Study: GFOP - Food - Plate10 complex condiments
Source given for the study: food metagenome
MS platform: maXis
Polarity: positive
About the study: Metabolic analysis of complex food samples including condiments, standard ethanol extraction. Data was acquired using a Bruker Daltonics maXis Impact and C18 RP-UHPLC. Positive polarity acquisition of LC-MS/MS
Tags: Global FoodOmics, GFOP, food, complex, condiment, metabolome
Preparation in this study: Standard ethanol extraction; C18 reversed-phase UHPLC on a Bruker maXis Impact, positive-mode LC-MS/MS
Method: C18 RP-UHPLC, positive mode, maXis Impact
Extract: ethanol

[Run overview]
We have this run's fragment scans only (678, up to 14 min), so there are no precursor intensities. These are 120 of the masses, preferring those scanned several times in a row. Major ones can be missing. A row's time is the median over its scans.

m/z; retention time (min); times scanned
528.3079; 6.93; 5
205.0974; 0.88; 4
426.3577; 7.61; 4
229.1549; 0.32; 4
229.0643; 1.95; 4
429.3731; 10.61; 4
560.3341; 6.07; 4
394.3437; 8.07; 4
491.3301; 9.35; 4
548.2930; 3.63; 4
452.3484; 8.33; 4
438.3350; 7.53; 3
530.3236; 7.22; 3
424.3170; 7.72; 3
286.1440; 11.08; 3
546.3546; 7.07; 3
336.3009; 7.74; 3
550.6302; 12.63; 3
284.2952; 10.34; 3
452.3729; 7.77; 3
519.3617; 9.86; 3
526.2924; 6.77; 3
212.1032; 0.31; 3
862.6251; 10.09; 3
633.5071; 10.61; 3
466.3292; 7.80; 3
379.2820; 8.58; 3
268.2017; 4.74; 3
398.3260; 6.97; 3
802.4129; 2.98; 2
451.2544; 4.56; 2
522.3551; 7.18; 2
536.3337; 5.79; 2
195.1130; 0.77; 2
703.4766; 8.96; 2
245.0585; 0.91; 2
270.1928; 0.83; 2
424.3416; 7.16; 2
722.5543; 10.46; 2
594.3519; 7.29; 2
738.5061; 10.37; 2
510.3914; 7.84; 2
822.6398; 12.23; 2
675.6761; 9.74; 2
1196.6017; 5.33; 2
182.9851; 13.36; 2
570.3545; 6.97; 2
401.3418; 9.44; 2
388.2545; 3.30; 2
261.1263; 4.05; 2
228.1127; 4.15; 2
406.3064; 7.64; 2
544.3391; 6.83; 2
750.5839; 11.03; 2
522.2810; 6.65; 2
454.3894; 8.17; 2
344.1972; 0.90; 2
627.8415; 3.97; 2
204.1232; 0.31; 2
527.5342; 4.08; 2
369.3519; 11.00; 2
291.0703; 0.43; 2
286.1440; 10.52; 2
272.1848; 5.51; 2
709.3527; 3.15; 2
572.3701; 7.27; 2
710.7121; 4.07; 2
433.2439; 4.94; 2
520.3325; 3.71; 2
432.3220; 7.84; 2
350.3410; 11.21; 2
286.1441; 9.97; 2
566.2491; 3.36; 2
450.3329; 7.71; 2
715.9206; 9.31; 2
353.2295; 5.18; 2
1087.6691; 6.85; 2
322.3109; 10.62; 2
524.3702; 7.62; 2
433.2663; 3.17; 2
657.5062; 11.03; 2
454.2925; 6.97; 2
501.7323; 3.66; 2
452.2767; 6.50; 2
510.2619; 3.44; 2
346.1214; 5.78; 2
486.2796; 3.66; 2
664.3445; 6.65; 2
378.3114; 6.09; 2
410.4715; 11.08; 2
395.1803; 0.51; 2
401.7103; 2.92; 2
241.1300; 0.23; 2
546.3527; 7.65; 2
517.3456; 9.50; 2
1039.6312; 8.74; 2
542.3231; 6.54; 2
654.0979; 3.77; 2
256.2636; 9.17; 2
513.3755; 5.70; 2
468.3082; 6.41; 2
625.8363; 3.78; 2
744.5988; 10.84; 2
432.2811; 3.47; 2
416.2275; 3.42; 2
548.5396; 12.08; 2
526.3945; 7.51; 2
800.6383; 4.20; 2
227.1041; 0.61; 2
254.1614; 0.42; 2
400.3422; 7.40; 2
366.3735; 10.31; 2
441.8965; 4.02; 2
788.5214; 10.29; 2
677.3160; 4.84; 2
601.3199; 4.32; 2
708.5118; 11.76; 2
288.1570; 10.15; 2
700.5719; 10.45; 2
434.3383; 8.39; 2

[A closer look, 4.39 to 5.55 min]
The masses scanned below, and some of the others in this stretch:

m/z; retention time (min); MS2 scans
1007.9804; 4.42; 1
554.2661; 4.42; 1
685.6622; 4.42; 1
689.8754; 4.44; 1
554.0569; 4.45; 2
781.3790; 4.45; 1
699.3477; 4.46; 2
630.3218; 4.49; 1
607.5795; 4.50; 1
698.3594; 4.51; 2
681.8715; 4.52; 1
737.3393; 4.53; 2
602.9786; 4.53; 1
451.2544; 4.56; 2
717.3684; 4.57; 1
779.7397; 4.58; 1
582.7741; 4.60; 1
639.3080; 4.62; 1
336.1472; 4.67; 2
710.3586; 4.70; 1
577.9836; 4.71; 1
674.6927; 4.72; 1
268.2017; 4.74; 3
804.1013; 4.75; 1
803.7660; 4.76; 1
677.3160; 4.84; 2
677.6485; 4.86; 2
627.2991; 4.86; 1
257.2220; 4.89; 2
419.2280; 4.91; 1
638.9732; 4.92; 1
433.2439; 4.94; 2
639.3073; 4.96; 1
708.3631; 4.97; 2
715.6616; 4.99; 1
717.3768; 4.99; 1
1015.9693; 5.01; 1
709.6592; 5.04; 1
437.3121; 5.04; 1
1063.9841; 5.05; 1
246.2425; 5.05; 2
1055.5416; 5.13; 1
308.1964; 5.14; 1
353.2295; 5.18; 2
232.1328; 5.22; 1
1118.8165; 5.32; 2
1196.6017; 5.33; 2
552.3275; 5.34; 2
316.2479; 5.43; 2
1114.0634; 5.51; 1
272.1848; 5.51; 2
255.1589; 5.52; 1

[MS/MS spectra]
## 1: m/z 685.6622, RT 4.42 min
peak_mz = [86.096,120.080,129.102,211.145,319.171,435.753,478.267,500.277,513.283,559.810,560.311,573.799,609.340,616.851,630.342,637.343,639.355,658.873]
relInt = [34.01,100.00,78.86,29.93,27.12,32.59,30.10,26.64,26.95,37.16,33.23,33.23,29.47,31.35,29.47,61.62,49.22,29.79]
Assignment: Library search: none. No formula scored well. Small ions: 129.102 C6H13N2O+, 86.096 C5H12N+.

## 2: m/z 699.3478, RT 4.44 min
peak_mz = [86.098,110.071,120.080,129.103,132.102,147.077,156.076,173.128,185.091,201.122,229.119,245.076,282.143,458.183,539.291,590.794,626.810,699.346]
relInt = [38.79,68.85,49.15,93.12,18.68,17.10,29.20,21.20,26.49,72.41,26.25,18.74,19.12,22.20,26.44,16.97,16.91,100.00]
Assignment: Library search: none. No formula scored well. Small ions: 132.102 C6H14NO2+, 129.103 C6H13N2O+, 120.080 C8H10N+.

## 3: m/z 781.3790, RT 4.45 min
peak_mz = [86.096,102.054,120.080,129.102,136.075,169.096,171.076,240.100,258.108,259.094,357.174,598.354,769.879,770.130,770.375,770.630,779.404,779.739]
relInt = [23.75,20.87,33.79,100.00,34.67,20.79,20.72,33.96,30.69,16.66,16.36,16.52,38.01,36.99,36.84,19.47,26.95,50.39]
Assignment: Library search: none. No formula scored well. Small ions: 171.076 C7H11N2O3+, 120.080 C8H10N+, 86.096 C5H12N+.

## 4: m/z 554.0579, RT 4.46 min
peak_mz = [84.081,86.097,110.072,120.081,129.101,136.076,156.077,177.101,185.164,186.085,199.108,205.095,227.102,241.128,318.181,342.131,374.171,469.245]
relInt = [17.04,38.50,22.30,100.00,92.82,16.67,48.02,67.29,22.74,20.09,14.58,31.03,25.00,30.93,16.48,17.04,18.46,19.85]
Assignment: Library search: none. No formula scored well. Small ions: 120.081 C8H10N+, 86.097 C5H12N+, 84.081 C5H10N+.

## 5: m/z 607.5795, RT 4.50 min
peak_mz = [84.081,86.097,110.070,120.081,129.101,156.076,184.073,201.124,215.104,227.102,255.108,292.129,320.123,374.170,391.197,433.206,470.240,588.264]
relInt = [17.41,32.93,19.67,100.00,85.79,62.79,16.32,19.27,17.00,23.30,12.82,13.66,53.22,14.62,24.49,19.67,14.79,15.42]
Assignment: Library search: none. No formula scored well. Small ions: 156.076 C6H10N3O2+, 120.081 C8H10N+, 110.070 C5H8N3+, 86.097 C5H12N+, 84.081 C5H10N+.

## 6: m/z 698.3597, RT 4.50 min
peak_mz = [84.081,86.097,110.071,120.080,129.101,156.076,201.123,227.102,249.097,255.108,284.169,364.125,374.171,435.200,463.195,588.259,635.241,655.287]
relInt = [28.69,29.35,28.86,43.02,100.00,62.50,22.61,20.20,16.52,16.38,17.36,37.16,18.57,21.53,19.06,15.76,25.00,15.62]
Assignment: Level 4: C39H45F2N7O3 | [M+H]+.

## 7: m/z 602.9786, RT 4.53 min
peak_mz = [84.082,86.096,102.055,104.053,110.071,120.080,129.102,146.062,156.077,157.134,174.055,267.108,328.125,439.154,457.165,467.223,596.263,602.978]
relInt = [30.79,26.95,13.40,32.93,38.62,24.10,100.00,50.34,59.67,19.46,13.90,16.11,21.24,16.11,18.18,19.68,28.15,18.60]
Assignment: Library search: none. No formula scored well. Small ions: 157.134 C8H17N2O+, 156.077 C6H10N3O2+, 102.055 C4H8NO2+, 86.096 C5H12N+.

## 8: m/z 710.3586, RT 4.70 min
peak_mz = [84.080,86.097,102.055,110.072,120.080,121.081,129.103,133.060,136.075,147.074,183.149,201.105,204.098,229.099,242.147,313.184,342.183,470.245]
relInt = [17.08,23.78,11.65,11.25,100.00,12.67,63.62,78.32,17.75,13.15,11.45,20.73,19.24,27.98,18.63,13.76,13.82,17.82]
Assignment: C38H45FN9O4+ fits the precursor's mass; [M+H]+ of C38H44FN9O4. Structure not assigned.

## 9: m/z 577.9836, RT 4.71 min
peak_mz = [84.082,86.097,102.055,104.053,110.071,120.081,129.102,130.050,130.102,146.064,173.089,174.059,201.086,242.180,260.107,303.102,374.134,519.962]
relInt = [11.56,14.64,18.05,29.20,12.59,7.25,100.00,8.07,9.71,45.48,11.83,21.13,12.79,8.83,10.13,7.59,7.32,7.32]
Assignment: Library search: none. No formula scored well. Small ions: 130.050 C5H8NO3+, 110.071 C5H8N3+, 102.055 C4H8NO2+, 86.097 C5H12N+, 84.082 C5H10N+.

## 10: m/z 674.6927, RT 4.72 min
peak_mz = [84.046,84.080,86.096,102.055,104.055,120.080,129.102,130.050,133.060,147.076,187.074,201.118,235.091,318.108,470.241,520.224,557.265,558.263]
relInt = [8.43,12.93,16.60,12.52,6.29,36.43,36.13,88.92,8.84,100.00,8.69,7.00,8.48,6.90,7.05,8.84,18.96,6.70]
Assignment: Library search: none. No formula scored well. Small ions: 147.076 C5H11N2O3+, 130.050 C5H8NO3+, 102.055 C4H8NO2+, 86.096 C5H12N+, 84.080 C5H10N+.

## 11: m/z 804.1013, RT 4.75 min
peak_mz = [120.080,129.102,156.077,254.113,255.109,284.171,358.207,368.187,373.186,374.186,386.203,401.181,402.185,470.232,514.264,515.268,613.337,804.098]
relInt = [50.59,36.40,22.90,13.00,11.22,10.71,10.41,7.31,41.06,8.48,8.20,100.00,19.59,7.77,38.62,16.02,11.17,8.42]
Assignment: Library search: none. No formula scored well. Small ions: 120.080 C8H10N+.

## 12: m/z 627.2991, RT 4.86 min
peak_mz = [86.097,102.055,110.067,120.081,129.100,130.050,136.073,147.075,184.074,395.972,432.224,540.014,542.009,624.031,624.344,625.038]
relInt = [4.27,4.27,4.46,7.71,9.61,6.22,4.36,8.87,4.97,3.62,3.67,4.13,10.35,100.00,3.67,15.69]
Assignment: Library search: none. No formula scored well. Small ions: 130.050 C5H8NO3+, 120.081 C8H10N+.

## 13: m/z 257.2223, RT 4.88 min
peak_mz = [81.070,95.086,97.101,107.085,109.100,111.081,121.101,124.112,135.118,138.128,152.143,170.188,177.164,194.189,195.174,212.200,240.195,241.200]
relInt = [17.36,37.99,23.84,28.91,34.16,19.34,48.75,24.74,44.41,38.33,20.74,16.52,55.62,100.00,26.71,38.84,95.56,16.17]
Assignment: Best ion formula, uncertain: C14H29N2O2+. (p = 0.70).
Structure candidates, most likely first:
  13-cyanotridecanoic acid, N#CCCCCCCCCCCCCC(=O)O as [M+NH4]+: 17%
  tetradecanediamide, NC(=O)CCCCCCCCCCCCC(N)=O as [M+H]+: 15%
  not listed: 68%

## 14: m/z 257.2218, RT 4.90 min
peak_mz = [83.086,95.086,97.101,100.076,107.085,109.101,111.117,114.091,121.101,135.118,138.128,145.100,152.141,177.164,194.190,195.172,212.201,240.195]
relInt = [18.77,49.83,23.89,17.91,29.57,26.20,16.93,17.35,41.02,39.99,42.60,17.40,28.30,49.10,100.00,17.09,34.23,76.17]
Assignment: Ion C14H29N2O2+, likely [M+H]+ of C14H28N2O2; structure open. (p = 0.75). Class: Fatty Acyls.
Structure candidates, most likely first:
  tetradecanediamide, NC(=O)CCCCCCCCCCCCC(N)=O as [M+H]+: 44%
  13-cyanotridecanoic acid, N#CCCCCCCCCCCCCC(=O)O as [M+NH4]+: 7%
  not listed: 49%

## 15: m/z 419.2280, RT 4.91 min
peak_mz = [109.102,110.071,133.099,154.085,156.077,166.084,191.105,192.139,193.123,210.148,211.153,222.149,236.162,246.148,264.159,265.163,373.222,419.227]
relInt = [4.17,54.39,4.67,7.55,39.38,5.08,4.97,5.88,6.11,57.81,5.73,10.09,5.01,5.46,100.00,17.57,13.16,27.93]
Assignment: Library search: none. Ranked ion formulas (unconfirmed): C21H31N4O5+, score 0.14. Mass differences fit CH2O2 to 373.222. Small ions: 156.077 C6H10N3O2+, 110.071 C5H8N3+.

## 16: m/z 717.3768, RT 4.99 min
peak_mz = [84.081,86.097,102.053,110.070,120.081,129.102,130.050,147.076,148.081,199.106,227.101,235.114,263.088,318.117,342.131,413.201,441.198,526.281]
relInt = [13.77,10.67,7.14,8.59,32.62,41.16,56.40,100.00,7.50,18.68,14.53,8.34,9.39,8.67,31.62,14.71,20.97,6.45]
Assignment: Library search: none. No formula scored well. Small ions: 147.076 C5H11N2O3+, 130.050 C5H8NO3+, 120.081 C8H10N+, 86.097 C5H12N+, 84.081 C5H10N+.

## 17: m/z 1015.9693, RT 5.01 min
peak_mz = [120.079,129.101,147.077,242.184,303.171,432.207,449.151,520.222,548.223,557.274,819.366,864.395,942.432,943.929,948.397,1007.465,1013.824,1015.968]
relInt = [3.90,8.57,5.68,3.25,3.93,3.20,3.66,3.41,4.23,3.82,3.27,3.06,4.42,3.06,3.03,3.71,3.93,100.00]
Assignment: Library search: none. No formula scored well.

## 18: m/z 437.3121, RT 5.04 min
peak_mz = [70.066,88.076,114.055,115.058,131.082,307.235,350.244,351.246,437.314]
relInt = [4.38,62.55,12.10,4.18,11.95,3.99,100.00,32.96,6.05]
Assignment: Ion C23H41N4O4+, likely [M+H]+ of C23H40N4O4; structure open. (p = 0.98).
Structure candidates for C23H40N4O4 [M+H]+, most likely first:
  O=C(NC1CCC(CC2CCC(NC(=O)N3CCOCC3)CC2)CC1)N1CCOCC1 (in silico): 22%
  not listed: 78%

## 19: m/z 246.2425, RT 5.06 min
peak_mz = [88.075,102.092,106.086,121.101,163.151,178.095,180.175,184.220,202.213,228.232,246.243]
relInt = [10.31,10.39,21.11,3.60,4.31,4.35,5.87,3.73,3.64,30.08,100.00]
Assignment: The ion is C14H32NO2+. (p = 1.00)

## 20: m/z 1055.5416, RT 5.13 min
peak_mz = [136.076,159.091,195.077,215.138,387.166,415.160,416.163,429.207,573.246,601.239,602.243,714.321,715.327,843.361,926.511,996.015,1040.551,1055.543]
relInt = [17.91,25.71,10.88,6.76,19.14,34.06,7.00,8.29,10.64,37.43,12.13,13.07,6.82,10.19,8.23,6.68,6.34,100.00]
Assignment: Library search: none. No formula scored well. Small ions: 159.091 C10H11N2+.

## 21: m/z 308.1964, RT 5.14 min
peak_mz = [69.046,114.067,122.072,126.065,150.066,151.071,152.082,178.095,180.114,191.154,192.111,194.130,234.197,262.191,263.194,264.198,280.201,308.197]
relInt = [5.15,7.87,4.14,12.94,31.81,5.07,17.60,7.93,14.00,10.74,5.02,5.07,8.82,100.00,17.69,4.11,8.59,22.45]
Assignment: Ion C16H26N3O3+, likely [M+H]+ of C16H25N3O3; structure open. (p = 0.83)

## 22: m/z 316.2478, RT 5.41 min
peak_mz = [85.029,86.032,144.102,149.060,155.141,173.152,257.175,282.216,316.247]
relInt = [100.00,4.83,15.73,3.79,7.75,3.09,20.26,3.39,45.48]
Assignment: Fragments are those of a acylcarnitine. Mass fits CAR 10:0, C17H33NO4, as [M+H]+.

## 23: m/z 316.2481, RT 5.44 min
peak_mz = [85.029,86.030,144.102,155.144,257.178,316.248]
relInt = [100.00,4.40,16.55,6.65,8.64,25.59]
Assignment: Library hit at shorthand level: CAR 10:0 | C17H33NO4 | [M+H]+. Compound class: acylcarnitine.

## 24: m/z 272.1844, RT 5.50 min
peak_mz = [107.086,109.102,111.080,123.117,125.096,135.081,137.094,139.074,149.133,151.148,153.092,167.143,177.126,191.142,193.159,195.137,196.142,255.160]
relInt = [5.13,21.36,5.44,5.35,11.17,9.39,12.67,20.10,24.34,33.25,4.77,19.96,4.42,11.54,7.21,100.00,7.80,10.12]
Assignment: Ion C14H26NO4+, likely [M+NH4]+ of C14H22O4; structure open. (p = 0.98)

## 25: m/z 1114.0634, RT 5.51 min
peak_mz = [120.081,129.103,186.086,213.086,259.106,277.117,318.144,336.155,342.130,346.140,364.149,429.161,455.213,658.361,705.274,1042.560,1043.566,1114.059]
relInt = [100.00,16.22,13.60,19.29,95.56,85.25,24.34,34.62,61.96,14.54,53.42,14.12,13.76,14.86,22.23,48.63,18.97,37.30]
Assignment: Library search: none. No formula scored well. Small ions: 120.081 C8H10N+.

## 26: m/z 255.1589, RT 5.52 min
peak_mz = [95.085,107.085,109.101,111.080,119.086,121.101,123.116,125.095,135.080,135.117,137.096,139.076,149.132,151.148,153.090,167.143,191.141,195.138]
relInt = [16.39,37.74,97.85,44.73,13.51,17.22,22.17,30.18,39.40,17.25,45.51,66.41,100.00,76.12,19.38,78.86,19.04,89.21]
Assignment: Comes out with scan 24, and the two masses fit one molecule, C14H22O4, as [M+NH4]+ there and [M+H]+ here. That would make the ion C14H23O4+.

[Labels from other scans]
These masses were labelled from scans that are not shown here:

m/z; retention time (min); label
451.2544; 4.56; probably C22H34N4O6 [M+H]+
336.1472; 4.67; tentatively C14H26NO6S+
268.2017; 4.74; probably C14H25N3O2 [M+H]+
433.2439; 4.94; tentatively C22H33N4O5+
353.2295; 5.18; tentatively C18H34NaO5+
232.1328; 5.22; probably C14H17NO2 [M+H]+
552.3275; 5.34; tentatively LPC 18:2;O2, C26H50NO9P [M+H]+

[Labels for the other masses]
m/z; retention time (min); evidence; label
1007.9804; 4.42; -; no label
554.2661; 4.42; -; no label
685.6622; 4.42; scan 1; no label
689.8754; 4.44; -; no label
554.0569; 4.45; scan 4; no label
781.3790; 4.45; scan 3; no label
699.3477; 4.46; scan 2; no label
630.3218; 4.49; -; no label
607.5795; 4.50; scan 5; no label
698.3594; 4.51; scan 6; probably C39H45F2N7O3 [M+H]+
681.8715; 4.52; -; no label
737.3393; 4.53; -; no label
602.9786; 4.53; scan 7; no label
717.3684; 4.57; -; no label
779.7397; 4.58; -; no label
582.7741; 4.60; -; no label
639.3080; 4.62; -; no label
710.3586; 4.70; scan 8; probably C38H44FN9O4 [M+H]+
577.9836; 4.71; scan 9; no label
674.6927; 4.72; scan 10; no label
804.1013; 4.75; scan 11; no label
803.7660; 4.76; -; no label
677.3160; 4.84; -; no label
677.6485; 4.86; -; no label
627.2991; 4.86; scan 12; no label
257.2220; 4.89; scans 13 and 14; probably C14H28N2O2 [M+H]+
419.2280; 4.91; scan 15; no label
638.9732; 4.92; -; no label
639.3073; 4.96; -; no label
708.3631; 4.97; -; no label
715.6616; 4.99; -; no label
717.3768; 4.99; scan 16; no label
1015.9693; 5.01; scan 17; no label
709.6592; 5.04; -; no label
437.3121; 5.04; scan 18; probably C23H40N4O4 [M+H]+
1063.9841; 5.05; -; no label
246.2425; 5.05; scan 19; C14H32NO2+
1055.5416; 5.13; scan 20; no label
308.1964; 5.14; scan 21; probably C16H25N3O3 [M+H]+
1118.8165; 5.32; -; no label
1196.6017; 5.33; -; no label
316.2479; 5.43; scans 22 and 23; CAR 10:0, C17H33NO4 [M+H]+
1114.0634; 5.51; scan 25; no label
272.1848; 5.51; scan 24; probably C14H22O4 [M+NH4]+
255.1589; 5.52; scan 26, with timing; probably [M+H]+ of the molecule that gives 272.1848 (C14H22O4)

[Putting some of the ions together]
- At 5.51 min, 2 masses probably come from one molecule, C14H22O4: 272.1848 [M+NH4]+ and 255.1589 [M+H]+.